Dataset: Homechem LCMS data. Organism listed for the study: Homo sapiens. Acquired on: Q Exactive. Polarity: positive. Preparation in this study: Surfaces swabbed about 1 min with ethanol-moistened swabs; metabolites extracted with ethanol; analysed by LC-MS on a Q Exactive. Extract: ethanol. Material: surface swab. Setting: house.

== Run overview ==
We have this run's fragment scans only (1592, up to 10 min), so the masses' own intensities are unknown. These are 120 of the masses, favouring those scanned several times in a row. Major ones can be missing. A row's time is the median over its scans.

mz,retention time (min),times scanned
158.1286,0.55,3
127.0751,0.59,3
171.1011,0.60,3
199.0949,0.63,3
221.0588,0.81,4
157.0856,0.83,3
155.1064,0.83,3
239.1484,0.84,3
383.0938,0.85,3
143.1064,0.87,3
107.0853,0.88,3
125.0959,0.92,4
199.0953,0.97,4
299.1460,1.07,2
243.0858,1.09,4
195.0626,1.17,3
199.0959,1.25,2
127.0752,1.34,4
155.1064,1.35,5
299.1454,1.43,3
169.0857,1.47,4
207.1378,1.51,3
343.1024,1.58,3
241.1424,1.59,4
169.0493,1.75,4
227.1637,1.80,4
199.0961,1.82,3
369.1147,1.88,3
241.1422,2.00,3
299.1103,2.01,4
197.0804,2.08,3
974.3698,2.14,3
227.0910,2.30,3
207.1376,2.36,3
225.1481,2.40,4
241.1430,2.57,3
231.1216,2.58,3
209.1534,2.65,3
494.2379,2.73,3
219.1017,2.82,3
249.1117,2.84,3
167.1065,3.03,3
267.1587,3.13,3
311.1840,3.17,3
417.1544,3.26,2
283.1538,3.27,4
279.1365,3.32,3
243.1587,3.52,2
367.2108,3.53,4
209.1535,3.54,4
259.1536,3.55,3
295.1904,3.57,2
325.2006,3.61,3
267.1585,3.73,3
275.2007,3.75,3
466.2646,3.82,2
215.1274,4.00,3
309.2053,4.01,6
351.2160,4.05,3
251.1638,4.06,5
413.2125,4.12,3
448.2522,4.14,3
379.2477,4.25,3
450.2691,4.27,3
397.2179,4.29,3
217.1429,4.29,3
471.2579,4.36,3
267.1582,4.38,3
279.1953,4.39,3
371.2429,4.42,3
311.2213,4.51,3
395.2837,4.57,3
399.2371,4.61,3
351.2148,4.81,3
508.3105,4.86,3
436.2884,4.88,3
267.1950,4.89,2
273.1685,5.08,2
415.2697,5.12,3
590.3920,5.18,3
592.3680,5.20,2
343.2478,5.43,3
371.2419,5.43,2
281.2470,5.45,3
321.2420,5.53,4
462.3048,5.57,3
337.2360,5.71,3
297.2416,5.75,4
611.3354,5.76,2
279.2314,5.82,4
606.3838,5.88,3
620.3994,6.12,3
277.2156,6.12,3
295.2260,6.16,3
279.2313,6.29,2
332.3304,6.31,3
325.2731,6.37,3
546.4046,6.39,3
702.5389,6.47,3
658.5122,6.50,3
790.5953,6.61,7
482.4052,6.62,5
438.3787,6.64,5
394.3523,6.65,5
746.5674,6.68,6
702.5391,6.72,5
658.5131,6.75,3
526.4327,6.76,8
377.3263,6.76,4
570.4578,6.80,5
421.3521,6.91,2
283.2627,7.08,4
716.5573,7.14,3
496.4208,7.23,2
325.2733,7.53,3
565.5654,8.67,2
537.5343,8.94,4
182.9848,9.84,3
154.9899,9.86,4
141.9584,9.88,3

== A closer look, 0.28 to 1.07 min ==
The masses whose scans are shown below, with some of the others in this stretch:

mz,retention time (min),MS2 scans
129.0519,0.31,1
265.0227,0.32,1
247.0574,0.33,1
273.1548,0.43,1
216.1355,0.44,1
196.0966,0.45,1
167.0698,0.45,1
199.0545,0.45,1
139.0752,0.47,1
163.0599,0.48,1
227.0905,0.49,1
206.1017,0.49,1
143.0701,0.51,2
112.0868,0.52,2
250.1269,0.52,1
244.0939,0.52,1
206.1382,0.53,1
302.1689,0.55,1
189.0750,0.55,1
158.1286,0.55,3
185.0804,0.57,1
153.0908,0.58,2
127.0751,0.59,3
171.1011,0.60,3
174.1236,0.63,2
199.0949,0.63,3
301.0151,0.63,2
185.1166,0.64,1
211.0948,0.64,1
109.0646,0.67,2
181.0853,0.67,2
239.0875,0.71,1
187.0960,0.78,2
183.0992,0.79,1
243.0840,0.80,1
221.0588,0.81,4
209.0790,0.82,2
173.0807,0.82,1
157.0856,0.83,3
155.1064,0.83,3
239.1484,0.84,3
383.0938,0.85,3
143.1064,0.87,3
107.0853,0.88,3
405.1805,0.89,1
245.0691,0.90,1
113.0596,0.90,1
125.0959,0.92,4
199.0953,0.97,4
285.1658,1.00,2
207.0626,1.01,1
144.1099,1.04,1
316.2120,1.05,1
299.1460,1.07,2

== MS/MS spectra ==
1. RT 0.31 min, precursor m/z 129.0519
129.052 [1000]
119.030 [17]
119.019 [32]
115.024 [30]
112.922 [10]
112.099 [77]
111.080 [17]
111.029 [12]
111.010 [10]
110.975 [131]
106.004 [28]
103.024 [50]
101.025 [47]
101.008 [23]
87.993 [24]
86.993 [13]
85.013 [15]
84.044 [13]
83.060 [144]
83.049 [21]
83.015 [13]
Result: Low-mass fragments fit 84.044 C4H6NO+, 83.060 C4H7N2+. No formula scored well. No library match.

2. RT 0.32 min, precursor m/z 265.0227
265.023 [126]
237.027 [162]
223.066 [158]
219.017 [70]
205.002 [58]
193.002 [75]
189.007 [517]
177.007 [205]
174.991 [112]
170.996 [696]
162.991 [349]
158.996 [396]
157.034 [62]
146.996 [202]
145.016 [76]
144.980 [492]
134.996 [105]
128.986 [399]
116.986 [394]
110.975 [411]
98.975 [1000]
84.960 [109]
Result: Likely calcium adduct ion: CaC7H13O8+. Estimated probability 0.97.

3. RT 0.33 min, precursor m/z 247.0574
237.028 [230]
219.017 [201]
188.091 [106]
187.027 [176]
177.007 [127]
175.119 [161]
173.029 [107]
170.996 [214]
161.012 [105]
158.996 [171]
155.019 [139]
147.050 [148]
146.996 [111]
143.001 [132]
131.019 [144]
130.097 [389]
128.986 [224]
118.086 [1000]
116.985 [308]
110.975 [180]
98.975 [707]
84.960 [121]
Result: Ion formula probably C11H12NaO5+. This ion alone may not settle the call. Some main peaks are unassigned, so the spectrum may be mixed.

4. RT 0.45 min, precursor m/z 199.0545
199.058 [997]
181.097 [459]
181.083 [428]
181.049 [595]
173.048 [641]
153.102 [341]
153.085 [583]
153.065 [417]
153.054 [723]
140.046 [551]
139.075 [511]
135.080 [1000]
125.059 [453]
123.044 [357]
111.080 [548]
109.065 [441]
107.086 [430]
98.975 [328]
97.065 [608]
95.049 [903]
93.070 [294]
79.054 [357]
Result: Low-mass fragments fit 123.044 C7H7O2+, 107.086 C8H11+, 93.070 C7H9+, 79.054 C6H7+. No formula scored well. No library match.

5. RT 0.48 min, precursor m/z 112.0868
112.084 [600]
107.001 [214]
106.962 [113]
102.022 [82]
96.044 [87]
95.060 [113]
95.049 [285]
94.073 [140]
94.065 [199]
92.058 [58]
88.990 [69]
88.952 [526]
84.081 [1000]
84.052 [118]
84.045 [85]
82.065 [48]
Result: C5H10N3+; most likely C5H9N3 as [M+H]+. No structure assigned.

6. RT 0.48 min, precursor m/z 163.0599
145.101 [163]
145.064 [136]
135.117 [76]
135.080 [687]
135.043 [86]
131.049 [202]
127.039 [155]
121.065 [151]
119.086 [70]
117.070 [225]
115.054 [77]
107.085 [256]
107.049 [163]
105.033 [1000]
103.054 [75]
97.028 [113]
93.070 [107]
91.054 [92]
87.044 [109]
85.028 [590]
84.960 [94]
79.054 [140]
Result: Ion formula probably C6H11O5+. Some main peaks are unassigned, so the spectrum may be mixed.

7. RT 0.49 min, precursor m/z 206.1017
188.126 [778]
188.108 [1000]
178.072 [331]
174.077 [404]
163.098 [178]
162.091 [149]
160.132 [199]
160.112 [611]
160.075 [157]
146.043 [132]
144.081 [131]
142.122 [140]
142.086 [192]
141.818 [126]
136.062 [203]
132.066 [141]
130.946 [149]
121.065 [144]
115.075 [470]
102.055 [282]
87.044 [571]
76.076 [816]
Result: Ion formula C8H16NO5+; adduct and structure open. This scan alone may not settle the call.

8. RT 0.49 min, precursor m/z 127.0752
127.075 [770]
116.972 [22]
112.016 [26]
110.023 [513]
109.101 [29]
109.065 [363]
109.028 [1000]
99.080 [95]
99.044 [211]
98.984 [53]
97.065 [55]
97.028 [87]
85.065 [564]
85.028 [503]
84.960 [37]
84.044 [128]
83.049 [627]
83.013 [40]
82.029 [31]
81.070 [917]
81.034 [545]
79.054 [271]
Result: C7H11O2+; most likely C7H10O2 as [M+H]+. No structure assigned. Estimated probability 0.80.
Possible structures for C7H10O2 [M+H]+ (probability): 2-(Ethoxymethyl)furan, CCOCc1ccco1, p=0.44; 5-methylhex-4-ene-2,3-dione, CC(=O)C(=O)C=C(C)C, p=0.11; 5-methyl-3-oxohex-4-enal, CC(C)=CC(=O)CC=O, p=0.03; not listed, p=0.42
Peaks: m/z 127.075 C7H11O2+ precursor; m/z 109.065 C7H9O+ loss of H2O; m/z 99.080 C6H11O+ loss of CO; m/z 99.044 C5H7O2+ loss of C2H4; m/z 97.065 C6H9O+ loss of CH2O; m/z 97.028 C5H5O2+ loss of C2H6; m/z 85.065 C5H9O+ loss of C2H2O; m/z 85.028 C4H5O2+ loss of C3H6; m/z 83.049 C5H7O+ loss of C2H4O; m/z 83.013 C4H3O2+ loss of C3H8; m/z 81.070 C6H9+ loss of CH2O2; m/z 81.034 C5H5O+ loss of C2H6O; m/z 79.054 C6H7+ loss of CH4O2

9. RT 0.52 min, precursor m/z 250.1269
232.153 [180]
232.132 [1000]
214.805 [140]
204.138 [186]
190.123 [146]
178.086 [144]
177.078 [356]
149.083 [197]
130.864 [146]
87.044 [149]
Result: Ion formula probably C10H20NO6+. This scan alone may not settle the call.

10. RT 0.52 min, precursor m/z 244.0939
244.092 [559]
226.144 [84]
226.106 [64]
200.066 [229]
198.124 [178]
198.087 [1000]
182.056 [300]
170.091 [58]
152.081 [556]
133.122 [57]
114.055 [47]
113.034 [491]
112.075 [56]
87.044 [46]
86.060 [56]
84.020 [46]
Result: Ion formula probably C9H14N3O5+. This scan alone may not settle the call. Estimated probability 0.66.
Peaks: m/z 244.092 C9H14N3O5+ precursor; m/z 200.066 C7H10N3O4+ loss of C2H4O; m/z 198.087 C8H12N3O3+ loss of CH2O2; m/z 182.056 C7H8N3O3+ loss of C2H6O2; m/z 152.081 C7H10N3O+ loss of C2H4O4; m/z 114.055 C5H8NO2+; m/z 113.034 C4H5N2O2+; m/z 112.075 C6H10NO+; m/z 87.044 C4H7O2+; m/z 86.060 C4H8NO+

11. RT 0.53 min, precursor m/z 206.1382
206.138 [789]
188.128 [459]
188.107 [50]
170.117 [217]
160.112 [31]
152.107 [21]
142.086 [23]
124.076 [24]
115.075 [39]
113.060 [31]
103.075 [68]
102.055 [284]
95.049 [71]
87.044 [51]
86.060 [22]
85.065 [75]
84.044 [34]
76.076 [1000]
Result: [M+H]+ of Dexpanthenol (C9H19NO4); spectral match. CC(C)(CO)C(O)C(=O)NCCCO. Class: Lipids and lipid-like molecules > Fatty Acyls.
Peaks: m/z 206.138 C9H20NO4+ precursor; m/z 188.128 C9H18NO3+ loss of H2O; m/z 170.117 C9H16NO2+ loss of 2 H2O; m/z 152.107 C9H14NO+ loss of 3 H2O; m/z 124.076 C7H10NO+; m/z 113.060 C6H9O2+; m/z 103.075 C5H11O2+ (*C(O)C(C)(C)CO); m/z 102.055 C4H8NO2+ (*C(=O)NCCCO); m/z 95.049 C6H7O+; m/z 86.060 C4H8NO+; m/z 85.065 C5H9O+; m/z 84.044 C4H6NO+; m/z 76.076 C3H10NO+

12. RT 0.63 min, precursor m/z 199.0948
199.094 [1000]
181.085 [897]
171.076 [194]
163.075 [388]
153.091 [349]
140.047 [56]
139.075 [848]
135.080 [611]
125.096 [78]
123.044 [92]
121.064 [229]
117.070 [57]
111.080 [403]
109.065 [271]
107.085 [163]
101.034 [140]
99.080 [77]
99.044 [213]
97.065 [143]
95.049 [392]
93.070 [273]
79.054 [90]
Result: Mass differences fit H2O to 181.085. Low-mass fragments fit 171.076 C7H11N2O3+, 107.085 C8H11+, 93.070 C7H9+, 79.054 C6H7+. No formula scored well. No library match.

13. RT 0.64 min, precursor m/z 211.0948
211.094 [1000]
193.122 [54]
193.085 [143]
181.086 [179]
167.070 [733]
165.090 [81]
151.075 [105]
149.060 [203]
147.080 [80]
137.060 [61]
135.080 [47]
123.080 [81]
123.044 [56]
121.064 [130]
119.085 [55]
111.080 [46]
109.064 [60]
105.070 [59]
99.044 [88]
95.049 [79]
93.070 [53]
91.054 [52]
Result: Mass differences fit H2O to 193.085, CH2O2 to 165.090. Low-mass fragments fit 123.044 C7H7O2+, 119.085 C9H11+, 105.070 C8H9+, 99.044 C5H7O2+, 95.049 C6H7O+, 93.070 C7H9+, 91.054 C7H7+. No formula scored well. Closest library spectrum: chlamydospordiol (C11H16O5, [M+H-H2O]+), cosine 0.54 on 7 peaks; too weak to name it. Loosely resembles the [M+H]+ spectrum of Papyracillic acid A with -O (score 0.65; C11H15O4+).

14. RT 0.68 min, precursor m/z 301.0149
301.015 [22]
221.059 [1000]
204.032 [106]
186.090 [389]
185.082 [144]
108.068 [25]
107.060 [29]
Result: Mass differences fit SO3 to 221.059. Ranked ion formulas (unconfirmed): C10H10ClN4O3S+ 0.29. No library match.

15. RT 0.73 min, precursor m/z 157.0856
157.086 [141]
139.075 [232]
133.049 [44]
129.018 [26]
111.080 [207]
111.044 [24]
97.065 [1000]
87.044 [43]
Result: Ion formula C8H13O3+; adduct and structure open. This scan alone may not settle the call. Estimated probability 0.96.
Peaks: m/z 157.086 C8H13O3+ precursor; m/z 139.075 C8H11O2+ loss of H2O; m/z 111.080 C7H11O+ loss of CH2O2; m/z 97.065 C6H9O+ loss of C2H4O2; m/z 87.044 C4H7O2+ loss of C4H6O

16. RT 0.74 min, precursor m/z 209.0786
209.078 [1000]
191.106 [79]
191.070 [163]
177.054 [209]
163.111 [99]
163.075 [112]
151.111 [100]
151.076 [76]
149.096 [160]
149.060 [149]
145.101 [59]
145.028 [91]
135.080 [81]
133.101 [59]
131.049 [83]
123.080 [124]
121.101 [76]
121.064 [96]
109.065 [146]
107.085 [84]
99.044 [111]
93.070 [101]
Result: C9H14NaO4+; most likely C9H14O4 as [M+Na]+. No structure assigned. This ion alone may not settle the call. Estimated probability 0.89.
Peaks: m/z 209.078 C9H14NaO4+ precursor; m/z 151.076 C9H11O2+; m/z 149.060 C9H9O2+; m/z 131.049 C9H7O+; m/z 121.064 C8H9O+; m/z 109.065 C7H9O+; m/z 107.085 C8H11+; m/z 99.044 C5H7O2+; m/z 93.070 C7H9+

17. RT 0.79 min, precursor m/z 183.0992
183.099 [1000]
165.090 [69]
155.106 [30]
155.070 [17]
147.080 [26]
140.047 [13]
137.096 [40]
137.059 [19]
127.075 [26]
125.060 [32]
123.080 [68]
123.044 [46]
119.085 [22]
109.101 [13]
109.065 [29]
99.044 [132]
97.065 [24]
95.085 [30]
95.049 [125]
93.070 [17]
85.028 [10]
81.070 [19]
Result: Low-mass fragments fit 125.060 C7H9O2+, 123.044 C7H7O2+. No formula scored well. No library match.

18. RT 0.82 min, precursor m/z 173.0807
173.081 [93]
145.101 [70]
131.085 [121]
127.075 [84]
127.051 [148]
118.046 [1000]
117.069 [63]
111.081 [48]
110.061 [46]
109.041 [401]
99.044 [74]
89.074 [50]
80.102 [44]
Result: Ion formula probably C8H13O4+. Some main peaks are unassigned, so the spectrum may be mixed.

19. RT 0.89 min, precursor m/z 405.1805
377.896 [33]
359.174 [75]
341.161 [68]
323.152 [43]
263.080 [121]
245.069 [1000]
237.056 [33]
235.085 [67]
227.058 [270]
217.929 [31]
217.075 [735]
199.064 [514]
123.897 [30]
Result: Ranked ion formulas (unconfirmed): C21H26FN2O5+ 0.27. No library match.

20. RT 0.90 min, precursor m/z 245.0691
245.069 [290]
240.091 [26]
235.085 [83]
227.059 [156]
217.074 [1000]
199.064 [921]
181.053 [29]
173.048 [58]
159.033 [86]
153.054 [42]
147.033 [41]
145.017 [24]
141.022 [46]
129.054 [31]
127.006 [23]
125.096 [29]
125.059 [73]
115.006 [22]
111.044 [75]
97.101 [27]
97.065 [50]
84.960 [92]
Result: Reads as metal adduct ion. Estimated probability 0.85.

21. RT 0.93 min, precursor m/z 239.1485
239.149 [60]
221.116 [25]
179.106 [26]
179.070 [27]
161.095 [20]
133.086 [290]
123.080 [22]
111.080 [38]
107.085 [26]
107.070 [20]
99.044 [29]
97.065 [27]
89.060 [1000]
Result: [M+H]+ of C10H22O6, probably pentaethylene glycol, OCCOCCOCCOCCOCCO. Estimated probability 0.86. Class: Organooxygen compounds.
Possible structures for C10H22O6 [M+H]+ (probability): pentaethylene glycol, OCCOCCOCCOCCOCCO, p=0.86; not listed, p=0.14
Peaks: m/z 239.149 C10H23O6+ precursor; m/z 133.086 C6H13O3+ (*CCOCCOCCO); m/z 89.060 C4H9O2+ (*CCOCCO)

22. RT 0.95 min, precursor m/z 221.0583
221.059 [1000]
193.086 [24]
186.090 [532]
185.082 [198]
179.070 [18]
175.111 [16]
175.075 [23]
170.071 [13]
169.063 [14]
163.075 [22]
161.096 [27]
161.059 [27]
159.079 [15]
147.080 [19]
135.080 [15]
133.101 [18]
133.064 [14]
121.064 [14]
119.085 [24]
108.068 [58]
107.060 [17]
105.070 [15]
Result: C10H10ClN4+; most likely C10H9ClN4 as [M+H]+. No structure assigned. This scan alone may not settle the call. Estimated probability 0.91.
Possible structures for C10H9ClN4 [M+H]+ (probability): 4-N-(6-chloropyridazin-3-yl)benzene-1,4-diamine, Nc1ccc(Nc2ccc(Cl)nn2)cc1, p=0.26; 4-N-(5-chloropyrimidin-2-yl)benzene-1,4-diamine, Nc1ccc(Nc2ncc(Cl)cn2)cc1, p=0.04; Nc1ccc(Nc2nccc(Cl)n2)cc1 (in silico), p=0.03; not listed, p=0.67
Peaks: m/z 221.059 C10H10ClN4+ precursor; m/z 186.090 C10H10N4+•; m/z 185.082 C10H9N4+ loss of HCl; m/z 108.068 C6H8N2+•

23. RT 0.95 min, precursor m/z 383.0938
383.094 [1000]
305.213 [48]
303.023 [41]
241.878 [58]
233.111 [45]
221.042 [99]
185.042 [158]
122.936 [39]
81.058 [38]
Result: Ion formula C15H20NaO10+; adduct and structure open. This scan alone may not settle the call.

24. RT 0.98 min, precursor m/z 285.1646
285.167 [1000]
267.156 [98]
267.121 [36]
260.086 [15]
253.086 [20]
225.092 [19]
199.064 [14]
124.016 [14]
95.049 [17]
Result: Ion formula probably C13H26NaO5+.

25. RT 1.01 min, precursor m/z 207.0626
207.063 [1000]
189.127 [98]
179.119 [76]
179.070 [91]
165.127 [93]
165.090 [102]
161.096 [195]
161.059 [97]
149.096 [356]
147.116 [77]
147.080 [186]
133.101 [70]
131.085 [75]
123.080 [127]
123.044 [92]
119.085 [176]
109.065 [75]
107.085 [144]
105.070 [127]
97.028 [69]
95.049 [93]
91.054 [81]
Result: Low-mass fragments fit 123.044 C7H7O2+, 107.085 C8H11+, 105.070 C8H9+, 91.054 C7H7+. No formula scored well. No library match.

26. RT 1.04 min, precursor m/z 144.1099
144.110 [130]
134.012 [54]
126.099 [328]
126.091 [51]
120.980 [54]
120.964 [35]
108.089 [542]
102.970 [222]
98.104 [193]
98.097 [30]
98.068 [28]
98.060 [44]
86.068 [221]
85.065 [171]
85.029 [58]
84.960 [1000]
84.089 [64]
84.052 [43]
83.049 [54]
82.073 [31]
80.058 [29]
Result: Ion formula C8H15O2+; adduct and structure open. What was isolated is the M+1 isotope of that ion.

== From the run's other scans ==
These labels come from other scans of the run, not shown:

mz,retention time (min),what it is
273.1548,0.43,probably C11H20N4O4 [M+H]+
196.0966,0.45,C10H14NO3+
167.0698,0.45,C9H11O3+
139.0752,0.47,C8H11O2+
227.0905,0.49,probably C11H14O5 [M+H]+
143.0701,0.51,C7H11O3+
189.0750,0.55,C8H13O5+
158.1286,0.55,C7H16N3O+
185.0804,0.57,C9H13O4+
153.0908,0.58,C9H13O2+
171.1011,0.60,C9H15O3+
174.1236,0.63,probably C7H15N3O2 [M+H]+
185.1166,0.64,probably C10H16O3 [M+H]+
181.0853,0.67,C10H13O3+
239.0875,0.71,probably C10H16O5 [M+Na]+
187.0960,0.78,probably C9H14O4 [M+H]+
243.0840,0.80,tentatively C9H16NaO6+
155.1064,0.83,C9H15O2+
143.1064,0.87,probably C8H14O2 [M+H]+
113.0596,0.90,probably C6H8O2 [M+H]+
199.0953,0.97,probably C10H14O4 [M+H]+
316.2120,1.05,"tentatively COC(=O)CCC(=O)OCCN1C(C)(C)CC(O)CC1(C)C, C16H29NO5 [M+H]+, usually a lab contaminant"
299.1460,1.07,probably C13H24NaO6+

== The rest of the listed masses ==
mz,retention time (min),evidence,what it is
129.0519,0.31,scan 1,unknown
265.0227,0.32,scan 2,probably a calcium adduct ion
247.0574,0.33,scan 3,tentatively C11H12NaO5+ (the spectrum may be mixed)
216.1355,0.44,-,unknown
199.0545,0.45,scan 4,unknown
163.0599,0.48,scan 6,tentatively C6H11O5+ (the spectrum may be mixed)
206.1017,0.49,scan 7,probably C8H16NO5+
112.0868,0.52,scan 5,probably C5H9N3 [M+H]+
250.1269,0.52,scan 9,tentatively C10H20NO6+
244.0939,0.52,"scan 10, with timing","tentatively C9H14N3O5+, though it may just be [M+K]+ of the molecule that gives 206.1382 (putatively Dexpanthenol)"
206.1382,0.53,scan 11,"putatively Dexpanthenol, C9H19NO4 [M+H]+"
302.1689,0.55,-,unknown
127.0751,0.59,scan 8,probably C7H10O2 [M+H]+
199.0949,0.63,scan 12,unknown
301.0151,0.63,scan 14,unknown
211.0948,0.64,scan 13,unknown
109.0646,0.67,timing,probably [M+H-H2O]+ of the molecule that gives 127.0751 (C7H10O2)
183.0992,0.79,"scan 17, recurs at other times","unknown (perhaps background, or a peak's tail)"
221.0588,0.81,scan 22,probably C10H9ClN4 [M+H]+
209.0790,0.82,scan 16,probably C9H14O4 [M+Na]+
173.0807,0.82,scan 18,tentatively C8H13O4+ (the spectrum may be mixed)
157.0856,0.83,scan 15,probably C8H13O3+
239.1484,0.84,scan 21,"likely pentaethylene glycol, C10H22O6 [M+H]+, usually a lab contaminant"
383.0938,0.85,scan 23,probably C15H20NaO10+
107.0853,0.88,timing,probably [M+H-2H2O]+ of the molecule that gives 143.1064 (C8H14O2)
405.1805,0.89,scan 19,unknown
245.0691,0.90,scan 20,probably a metal adduct ion
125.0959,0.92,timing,probably [M+H-H2O]+ of the molecule that gives 143.1064 (C8H14O2)
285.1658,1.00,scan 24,tentatively C13H26NaO5+
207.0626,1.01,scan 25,unknown
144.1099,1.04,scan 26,perhaps an isotope peak of C8H15O2+

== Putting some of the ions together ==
- At 0.59 min, 2 masses probably come from one molecule, C7H10O2: 127.0751 [M+H]+ and 109.0646 [M+H-H2O]+.
- At 0.87 min, 3 masses probably come from one molecule, C8H14O2: 143.1064 [M+H]+, 125.0959 [M+H-H2O]+ and 107.0853 [M+H-2H2O]+.